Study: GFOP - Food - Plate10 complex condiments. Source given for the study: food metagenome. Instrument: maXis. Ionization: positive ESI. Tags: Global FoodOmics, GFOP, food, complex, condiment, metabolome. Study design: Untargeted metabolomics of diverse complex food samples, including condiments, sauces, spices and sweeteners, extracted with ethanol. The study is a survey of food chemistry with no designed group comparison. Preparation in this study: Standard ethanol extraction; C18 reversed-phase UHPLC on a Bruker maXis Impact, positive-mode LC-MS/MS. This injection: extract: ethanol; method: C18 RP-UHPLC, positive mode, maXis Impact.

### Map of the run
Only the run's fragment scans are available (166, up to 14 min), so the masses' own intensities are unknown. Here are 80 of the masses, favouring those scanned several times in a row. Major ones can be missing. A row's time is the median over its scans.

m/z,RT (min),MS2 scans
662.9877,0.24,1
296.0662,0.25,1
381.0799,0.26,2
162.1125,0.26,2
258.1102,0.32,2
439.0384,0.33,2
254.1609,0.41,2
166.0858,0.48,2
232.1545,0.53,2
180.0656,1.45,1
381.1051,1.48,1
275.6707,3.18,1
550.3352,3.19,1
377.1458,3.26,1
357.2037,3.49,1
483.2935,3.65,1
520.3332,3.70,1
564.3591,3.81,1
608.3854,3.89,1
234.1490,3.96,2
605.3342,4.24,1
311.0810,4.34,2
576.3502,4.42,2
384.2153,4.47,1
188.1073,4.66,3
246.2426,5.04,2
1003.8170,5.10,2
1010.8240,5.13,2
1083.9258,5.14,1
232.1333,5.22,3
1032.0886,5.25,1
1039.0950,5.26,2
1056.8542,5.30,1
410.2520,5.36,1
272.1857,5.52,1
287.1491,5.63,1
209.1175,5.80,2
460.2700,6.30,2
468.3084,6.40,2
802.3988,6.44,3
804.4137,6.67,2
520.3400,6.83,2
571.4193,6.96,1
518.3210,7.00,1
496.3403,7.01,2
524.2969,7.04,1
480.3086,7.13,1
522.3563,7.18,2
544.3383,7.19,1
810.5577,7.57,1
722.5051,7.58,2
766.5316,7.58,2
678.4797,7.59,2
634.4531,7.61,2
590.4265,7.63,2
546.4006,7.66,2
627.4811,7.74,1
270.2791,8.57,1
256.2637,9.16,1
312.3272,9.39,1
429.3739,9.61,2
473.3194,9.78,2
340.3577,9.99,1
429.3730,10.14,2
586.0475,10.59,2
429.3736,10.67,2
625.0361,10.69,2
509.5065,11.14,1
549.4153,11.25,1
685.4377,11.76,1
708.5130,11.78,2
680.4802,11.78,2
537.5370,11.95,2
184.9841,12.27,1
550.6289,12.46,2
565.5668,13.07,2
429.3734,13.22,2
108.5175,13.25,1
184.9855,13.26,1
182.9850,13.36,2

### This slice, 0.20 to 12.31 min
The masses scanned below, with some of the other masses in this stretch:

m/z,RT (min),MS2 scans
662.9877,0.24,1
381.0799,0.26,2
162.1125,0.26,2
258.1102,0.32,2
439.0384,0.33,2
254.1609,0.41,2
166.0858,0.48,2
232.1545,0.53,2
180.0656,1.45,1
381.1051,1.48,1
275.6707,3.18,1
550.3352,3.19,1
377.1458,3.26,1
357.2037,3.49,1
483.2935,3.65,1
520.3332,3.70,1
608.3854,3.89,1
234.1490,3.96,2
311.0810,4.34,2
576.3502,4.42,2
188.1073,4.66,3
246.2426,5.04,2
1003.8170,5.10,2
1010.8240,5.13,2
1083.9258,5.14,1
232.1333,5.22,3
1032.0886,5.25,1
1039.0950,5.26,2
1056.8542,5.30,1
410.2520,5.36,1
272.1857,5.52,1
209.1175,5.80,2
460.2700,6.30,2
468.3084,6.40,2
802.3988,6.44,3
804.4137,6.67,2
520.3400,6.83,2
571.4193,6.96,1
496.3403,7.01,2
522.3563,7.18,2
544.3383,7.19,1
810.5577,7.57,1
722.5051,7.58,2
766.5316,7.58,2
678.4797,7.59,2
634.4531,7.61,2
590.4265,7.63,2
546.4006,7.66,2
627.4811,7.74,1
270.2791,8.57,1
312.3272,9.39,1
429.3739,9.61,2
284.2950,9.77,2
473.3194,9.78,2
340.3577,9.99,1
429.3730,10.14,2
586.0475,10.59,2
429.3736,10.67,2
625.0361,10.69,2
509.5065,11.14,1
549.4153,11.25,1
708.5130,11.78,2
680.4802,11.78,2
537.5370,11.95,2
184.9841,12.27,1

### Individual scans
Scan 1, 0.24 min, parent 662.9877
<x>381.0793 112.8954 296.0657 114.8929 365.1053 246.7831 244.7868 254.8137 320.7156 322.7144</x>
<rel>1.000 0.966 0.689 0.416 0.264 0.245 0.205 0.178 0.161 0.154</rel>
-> Reads as inorganic or metal-containing ion. (p = 0.65)

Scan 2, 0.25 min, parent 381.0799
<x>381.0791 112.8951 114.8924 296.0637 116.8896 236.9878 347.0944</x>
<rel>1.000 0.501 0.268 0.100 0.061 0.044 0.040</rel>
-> Reads as inorganic or metal-containing ion. (p = 0.80)

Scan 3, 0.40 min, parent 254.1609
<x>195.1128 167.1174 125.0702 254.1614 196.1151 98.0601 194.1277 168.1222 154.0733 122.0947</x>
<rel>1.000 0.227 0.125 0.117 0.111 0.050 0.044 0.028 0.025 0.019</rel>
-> [M+H]+ of C11H19N5O2; a weak lead is Verpacamide A, NC(N)=NCCCC1NC(=O)C2CCCN2C1=O or something close to it. (p = 0.58). Class: Carboxylic acids and derivatives.
Annotated peaks: 98.0601 C5H8NO+; 125.0702 C6H9N2O+; 167.1174 C9H15N2O+ (C2H5N3O lost); 195.1128 C10H15N2O2+ (CH5N3 lost); 254.1614 precursor

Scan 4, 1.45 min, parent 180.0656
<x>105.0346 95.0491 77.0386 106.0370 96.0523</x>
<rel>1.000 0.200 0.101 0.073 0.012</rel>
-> Ion formula C9H10NO3+; adduct and structure open. A better scan would help confirm this.

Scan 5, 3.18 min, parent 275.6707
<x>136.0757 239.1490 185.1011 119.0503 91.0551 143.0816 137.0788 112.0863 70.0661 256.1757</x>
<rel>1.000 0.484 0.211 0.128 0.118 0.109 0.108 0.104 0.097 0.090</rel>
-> Not annotated.

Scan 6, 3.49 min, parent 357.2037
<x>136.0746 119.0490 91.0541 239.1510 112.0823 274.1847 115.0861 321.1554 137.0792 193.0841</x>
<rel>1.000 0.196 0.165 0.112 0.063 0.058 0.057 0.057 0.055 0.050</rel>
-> Tentative formulas, best first: C18H25N6O2+ 0.19. Fragments with one fitting formula: 115.0861 C5H11N2O+, 91.0541 C7H7+.

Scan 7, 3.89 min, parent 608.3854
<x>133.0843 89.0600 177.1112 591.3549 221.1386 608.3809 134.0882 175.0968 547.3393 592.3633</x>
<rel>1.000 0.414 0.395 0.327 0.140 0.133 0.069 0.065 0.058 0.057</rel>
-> Ion formula C26H58NO14+; adduct and structure open. A better scan would help confirm this.

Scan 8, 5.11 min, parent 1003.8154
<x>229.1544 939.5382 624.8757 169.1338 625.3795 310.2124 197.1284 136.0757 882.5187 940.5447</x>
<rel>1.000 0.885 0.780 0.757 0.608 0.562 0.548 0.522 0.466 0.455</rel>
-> Fragments with one fitting formula: 169.1338 C9H17N2O+, 136.0757 C8H10NO+.

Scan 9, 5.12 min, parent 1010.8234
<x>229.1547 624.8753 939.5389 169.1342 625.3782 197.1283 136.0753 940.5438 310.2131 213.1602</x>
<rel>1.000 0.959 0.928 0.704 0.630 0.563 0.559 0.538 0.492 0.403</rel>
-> Fragments with one fitting formula: 136.0753 C8H10NO+.

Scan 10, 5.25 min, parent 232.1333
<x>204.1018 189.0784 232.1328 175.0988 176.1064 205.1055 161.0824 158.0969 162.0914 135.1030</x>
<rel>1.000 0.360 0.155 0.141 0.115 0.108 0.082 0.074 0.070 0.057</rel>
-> Likely formula C14H17NO2 ([M+H]+, ion C14H18NO2+). (p = 0.71).
Annotated peaks: 158.0969 C11H12N+ (C3H6O2 lost); 162.0914 C10H12NO+ (C4H6O lost); 175.0988 C11H13NO+•; 176.1064 C11H14NO+ (C3H4O lost); 189.0784 C11H11NO2+•; 204.1018 C12H14NO2+ (C2H4 lost); 232.1328 precursor
Candidates for C14H17NO2 [M+H]+, with the chance of each: 6-ethoxy-2,2,4-trimethylquinolin-8-one, CCOC1=CC(=O)C2=NC(C)(C)C=C(C)C2=C1: 0.17; other: 0.83

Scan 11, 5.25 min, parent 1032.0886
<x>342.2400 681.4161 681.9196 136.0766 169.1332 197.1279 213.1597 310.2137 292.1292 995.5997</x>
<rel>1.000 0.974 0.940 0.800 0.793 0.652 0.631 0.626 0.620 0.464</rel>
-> Fragments with one fitting formula: 169.1332 C9H17N2O+.

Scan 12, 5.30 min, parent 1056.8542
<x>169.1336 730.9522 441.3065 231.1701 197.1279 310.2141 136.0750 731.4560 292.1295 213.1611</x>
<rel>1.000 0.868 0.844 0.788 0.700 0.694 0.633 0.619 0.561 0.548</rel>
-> Fragments with one fitting formula: 169.1336 C9H17N2O+.

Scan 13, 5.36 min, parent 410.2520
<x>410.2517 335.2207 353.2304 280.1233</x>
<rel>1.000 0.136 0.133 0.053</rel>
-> Best ion formula, uncertain: C20H37NNaO6+. (p = 0.55).
Annotated peaks: 335.2207 C20H31O4+; 353.2304 C18H34NaO5+ (C2H3NO lost); 410.2517 precursor

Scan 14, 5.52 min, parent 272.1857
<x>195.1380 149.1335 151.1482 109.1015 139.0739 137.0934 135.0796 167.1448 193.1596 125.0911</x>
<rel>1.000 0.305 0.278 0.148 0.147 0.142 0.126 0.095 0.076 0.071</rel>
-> Likely formula C14H22O4 ([M+NH4]+, ion C14H26NO4+). A better scan would help confirm this. (p = 0.75).
Annotated peaks: 109.1015 C8H13+; 135.0796 C9H11O+; 149.1335 C11H17+; 151.1482 C11H19+; 193.1596 C13H21O+ (CH5NO3 lost); 195.1380 C12H19O2+ (C2H7NO2 lost)

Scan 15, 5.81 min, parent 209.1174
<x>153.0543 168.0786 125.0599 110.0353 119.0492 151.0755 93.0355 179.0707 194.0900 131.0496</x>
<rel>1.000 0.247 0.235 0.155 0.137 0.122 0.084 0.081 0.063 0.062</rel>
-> Ion formula C12H17O3+; adduct and structure open. (p = 1.00). Class: Phenol ethers.
Annotated peaks: 110.0353 C6H6O2+•; 119.0492 C8H7O+ (C4H10O2 lost); 125.0599 C7H9O2+ (C5H8O lost); 131.0496 C9H7O+; 151.0755 C9H11O2+ (C3H6O lost); 153.0543 C8H9O3+ (C4H8 lost); 168.0786 C9H12O3+•; 179.0707 C10H11O3+ (C2H6 lost)

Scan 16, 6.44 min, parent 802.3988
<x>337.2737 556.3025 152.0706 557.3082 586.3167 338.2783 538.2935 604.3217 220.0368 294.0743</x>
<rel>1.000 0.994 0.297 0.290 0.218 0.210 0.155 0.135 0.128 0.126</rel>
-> Fragments with one fitting formula: 152.0706 C8H10NO2+.

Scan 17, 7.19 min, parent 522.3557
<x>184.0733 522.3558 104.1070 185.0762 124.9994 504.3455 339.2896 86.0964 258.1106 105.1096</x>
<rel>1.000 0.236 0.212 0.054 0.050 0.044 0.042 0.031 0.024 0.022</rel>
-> lysophosphatidylcholine; LPC 18:1; C26H52NO7P; [M+H]+.
Annotated peaks: 104.1070 C5H14NO+; 124.9994 C2H6O4P+; 184.0733 C5H15NO4P+; 339.2896 C21H39O3+; 504.3455 C26H51NO6P+ (H2O lost); 522.3558 precursor

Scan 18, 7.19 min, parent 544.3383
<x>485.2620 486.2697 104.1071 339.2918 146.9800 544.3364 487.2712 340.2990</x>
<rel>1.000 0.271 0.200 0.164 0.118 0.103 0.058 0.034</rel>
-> Appears at about the same time as scan 17, and together they fit one molecule, C26H52NO7P, as [M+H]+ there and [M+Na]+ here. So this ion is probably C26H52NNaO7P+.

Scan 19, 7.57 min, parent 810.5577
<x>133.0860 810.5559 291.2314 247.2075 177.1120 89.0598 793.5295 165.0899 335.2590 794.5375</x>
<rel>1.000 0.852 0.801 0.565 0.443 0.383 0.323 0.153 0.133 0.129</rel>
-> Tentatively CCCCCCCCCc1ccc(OCCOCCOCCOCCOCCOCCOCCOCCOCCOCCOCCOCCOCCO)cc1 (C41H76O14, [M+NH4]+). (p = 0.57).
Annotated peaks: 89.0598 C4H9O2+; 133.0860 C6H13O3+; 177.1120 C8H17O4+; 291.2314 C19H31O2+; 335.2590 C21H35O3+; 793.5295 C41H77O14+ (NH3 lost); 810.5559 precursor

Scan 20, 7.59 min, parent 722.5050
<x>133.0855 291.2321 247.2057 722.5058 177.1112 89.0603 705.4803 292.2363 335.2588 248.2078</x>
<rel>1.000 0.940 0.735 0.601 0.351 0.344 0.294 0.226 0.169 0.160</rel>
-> [M+NH4]+ of C37H68O12; a weak lead is CCCCCCCCCc1ccc(OCCOCCOCCOCCOCCOCCOCCOCCOCCOCCOCCO)cc1 or something close to it. (p = 0.52).
Annotated peaks: 89.0603 C4H9O2+; 133.0855 C6H13O3+; 177.1112 C8H17O4+; 247.2057 C17H27O+; 291.2321 C19H31O2+; 335.2588 C21H35O3+; 705.4803 C37H69O12+ (NH3 lost); 722.5058 precursor
Candidates for C37H68O12 [M+NH4]+, with the chance of each: CCCCCCCCCc1ccc(OCCOCCOCCOCCOCCOCCOCCOCCOCCOCCOCCO)cc1: 0.27; CCCCCCC(C)(C)c1ccc(OCCOCCOCCOCCOCCOCCOCCOCCOCCOCCOCCO)cc1: 0.14; CCC(C)CCC(CC)c1ccc(OCCOCCOCCOCCOCCOCCOCCOCCOCCOCCOCCO)cc1: 0.03; other: 0.56

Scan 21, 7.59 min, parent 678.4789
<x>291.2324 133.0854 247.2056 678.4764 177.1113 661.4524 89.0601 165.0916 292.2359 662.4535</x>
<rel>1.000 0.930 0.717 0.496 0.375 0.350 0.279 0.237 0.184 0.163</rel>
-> [M+NH4]+ of C35H64O11; a weak lead is CCCCCCCCCc1ccc(OCCOCCOCCOCCOCCOCCOCCOCCOCCOCCO)cc1 or something close to it. (p = 0.51).
Annotated peaks: 89.0601 C4H9O2+; 133.0854 C6H13O3+; 165.0916 C10H13O2+; 177.1113 C8H17O4+; 247.2056 C17H27O+; 291.2324 C19H31O2+; 661.4524 C35H65O11+ (NH3 lost); 678.4764 precursor
Candidates for C35H64O11 [M+NH4]+, with the chance of each: CCCCCCCCCc1ccc(OCCOCCOCCOCCOCCOCCOCCOCCOCCOCCO)cc1: 0.27; CCCCCCC(C)(C)c1ccc(OCCOCCOCCOCCOCCOCCOCCOCCOCCOCCO)cc1: 0.16; CC(C)CC(C)CC(C)c1ccc(OCCOCCOCCOCCOCCOCCOCCOCCOCCOCCO)cc1: 0.04; other: 0.53

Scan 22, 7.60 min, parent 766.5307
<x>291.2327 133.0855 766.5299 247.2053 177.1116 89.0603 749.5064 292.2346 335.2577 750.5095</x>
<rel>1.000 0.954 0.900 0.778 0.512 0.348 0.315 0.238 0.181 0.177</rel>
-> Best ion formula, uncertain: C39H76NO13+. (p = 0.59).
Annotated peaks: 89.0603 C4H9O2+; 133.0855 C6H13O3+; 177.1116 C8H17O4+; 247.2053 C17H27O+; 291.2327 C19H31O2+; 335.2577 C21H35O3+; 749.5064 C39H73O13+ (NH3 lost); 766.5299 precursor
Candidates for C39H72O13 [M+NH4]+, with the chance of each: CCCCCCCCCc1ccc(OCCOCCOCCOCCOCCOCCOCCOCCOCCOCCOCCOCCO)cc1: 0.48; other: 0.52

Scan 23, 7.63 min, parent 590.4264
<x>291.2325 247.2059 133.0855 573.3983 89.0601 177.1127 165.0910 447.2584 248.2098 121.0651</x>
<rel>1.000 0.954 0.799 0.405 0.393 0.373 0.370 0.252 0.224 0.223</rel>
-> [M+NH4]+ of C31H56O9; a weak lead is CCCCCCCCCc1ccc(OCCOCCOCCOCCOCCOCCOCCOCCO)cc1 or something close to it. (p = 0.52). Class: Benzene and substituted derivatives.
Annotated peaks: 121.0651 C8H9O+; 165.0910 C10H13O2+; 247.2059 C17H27O+; 291.2325 C19H31O2+; 447.2584 C22H39O9+; 573.3983 C31H57O9+ (NH3 lost)
Candidates for C31H56O9 [M+NH4]+, with the chance of each: CCCCCCC(C)(C)c1ccc(OCCOCCOCCOCCOCCOCCOCCOCCO)cc1: 0.19; CCCCCCCCCc1ccc(OCCOCCOCCOCCOCCOCCOCCOCCO)cc1: 0.19; other: 0.62

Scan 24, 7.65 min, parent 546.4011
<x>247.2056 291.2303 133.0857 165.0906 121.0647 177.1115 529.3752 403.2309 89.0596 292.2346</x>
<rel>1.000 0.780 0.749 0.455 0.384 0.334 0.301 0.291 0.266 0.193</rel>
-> [M+NH4]+ of C29H52O8; a weak lead is CCCCCCCCCc1ccc(OCCOCCOCCOCCOCCOCCOCCO)cc1 or something close to it. (p = 0.52). Class: Benzene and substituted derivatives.
Annotated peaks: 121.0647 C8H9O+; 165.0906 C10H13O2+; 247.2056 C17H27O+; 529.3752 C29H53O8+ (NH3 lost)
Candidates for C29H52O8 [M+NH4]+, with the chance of each: CCCCCCCCCc1ccc(OCCOCCOCCOCCOCCOCCOCCO)cc1: 0.22; CCCCCCC(C)(C)c1ccc(OCCOCCOCCOCCOCCOCCOCCO)cc1: 0.18; other: 0.60

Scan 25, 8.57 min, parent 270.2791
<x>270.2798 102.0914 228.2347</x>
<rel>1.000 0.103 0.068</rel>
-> Likely formula C17H35NO ([M+H]+, ion C17H36NO+). (p = 0.90). Class: Fatty Acyls. A better scan would help confirm this.
Annotated peaks: 102.0914 C5H12NO+; 270.2798 precursor
Candidates for C17H35NO [M+H]+, with the chance of each: N-propyltetradecanamide, CCCCCCCCCCCCCC(=O)NCCC: 0.06; N,N-dimethylpentadecanamide, CCCCCCCCCCCCCCC(=O)N(C)C: 0.04; other: 0.90

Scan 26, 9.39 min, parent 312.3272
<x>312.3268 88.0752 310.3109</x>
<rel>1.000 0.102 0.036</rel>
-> Likely formula C20H41NO ([M+H]+, ion C20H42NO+). (p = 0.82).
Annotated peaks: 88.0752 C4H10NO+; 312.3268 precursor
Candidates for C20H41NO [M+H]+, with the chance of each: 4-hexadecylmorpholine, CCCCCCCCCCCCCCCCN1CCOCC1: 0.34; other: 0.66

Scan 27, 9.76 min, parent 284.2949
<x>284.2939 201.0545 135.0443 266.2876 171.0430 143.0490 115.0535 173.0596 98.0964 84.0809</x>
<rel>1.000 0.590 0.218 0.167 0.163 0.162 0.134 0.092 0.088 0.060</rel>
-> Likely formula C18H37NO ([M+H]+, ion C18H38NO+).

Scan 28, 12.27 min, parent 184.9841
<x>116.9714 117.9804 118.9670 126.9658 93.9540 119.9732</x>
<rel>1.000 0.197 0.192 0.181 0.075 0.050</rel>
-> Reads as inorganic or metal-containing ion. (p = 0.80)

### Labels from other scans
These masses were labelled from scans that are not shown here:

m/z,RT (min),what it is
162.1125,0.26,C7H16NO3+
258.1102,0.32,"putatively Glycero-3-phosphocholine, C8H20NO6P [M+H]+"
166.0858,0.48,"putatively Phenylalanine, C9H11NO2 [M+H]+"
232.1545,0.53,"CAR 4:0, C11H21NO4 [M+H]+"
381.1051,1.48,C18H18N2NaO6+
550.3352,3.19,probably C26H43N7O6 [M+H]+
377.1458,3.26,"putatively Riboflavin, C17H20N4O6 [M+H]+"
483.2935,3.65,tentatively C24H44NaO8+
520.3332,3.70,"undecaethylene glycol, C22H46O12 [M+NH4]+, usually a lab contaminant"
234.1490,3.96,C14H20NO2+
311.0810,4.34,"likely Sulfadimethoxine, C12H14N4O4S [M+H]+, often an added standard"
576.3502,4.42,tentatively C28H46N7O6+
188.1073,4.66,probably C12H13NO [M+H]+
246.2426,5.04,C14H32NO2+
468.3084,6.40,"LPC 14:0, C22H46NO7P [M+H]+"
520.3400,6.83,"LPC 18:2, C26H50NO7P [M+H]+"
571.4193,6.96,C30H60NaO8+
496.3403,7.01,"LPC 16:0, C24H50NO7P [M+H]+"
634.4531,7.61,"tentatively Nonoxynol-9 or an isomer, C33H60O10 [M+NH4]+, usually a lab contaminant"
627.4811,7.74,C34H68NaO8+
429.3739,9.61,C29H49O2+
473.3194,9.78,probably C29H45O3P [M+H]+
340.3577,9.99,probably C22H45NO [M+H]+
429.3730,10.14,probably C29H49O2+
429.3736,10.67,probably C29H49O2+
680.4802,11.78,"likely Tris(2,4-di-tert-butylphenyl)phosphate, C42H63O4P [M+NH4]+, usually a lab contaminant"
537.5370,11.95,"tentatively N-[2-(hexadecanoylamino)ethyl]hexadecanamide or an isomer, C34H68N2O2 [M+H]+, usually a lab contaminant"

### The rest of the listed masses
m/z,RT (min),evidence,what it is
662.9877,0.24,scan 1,probably an inorganic or metal-containing ion
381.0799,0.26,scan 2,probably an inorganic or metal-containing ion
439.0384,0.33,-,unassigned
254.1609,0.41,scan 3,"tentatively Verpacamide A or an isomer, C11H19N5O2 [M+H]+"
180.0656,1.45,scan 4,probably C9H10NO3+
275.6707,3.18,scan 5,unassigned
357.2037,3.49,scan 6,unassigned
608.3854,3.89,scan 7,probably C26H58NO14+
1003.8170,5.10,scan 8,unassigned
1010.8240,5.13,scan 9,unassigned
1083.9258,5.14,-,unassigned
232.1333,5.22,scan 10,probably C14H17NO2 [M+H]+
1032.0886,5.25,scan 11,unassigned
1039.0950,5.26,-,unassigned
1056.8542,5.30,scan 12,unassigned
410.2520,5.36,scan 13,tentatively C20H37NNaO6+
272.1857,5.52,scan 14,probably C14H22O4 [M+NH4]+
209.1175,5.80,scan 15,C12H17O3+
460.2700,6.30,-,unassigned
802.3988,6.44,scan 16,unassigned
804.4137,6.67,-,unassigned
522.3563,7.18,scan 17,"LPC 18:1, C26H52NO7P [M+H]+"
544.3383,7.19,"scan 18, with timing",probably [M+Na]+ of the molecule that gives 522.3563 (LPC 18:1)
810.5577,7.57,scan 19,"tentatively CCCCCCCCCc1ccc(OCCOCCOCCOCCOCCOCCOCCOCCOCCOCCOCCOCCOCCO)cc1, C41H76O14 [M+NH4]+, usually a lab contaminant"
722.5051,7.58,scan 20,"tentatively CCCCCCCCCc1ccc(OCCOCCOCCOCCOCCOCCOCCOCCOCCOCCOCCO)cc1 or an isomer, C37H68O12 [M+NH4]+, usually a lab contaminant"
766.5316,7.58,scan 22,"tentatively C39H76NO13+, in a PEG-type series, so probably a contaminant"
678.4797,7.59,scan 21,"tentatively CCCCCCCCCc1ccc(OCCOCCOCCOCCOCCOCCOCCOCCOCCOCCO)cc1 or an isomer, C35H64O11 [M+NH4]+, usually a lab contaminant"
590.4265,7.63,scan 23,"tentatively CCCCCCCCCc1ccc(OCCOCCOCCOCCOCCOCCOCCOCCO)cc1 or an isomer, C31H56O9 [M+NH4]+, usually a lab contaminant"
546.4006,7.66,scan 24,"tentatively CCCCCCCCCc1ccc(OCCOCCOCCOCCOCCOCCOCCO)cc1 or an isomer, C29H52O8 [M+NH4]+, usually a lab contaminant"
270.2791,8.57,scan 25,probably C17H35NO [M+H]+
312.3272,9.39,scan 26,probably C20H41NO [M+H]+
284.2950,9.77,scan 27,probably C18H37NO [M+H]+
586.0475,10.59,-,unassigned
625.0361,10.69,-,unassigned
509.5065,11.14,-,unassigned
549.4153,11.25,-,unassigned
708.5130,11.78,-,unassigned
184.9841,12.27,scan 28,probably an inorganic or metal-containing ion

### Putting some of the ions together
- At 7.18 min, 2 masses probably come from one molecule, LPC 18:1 (C26H52NO7P): 522.3563 [M+H]+ and 544.3383 [M+Na]+.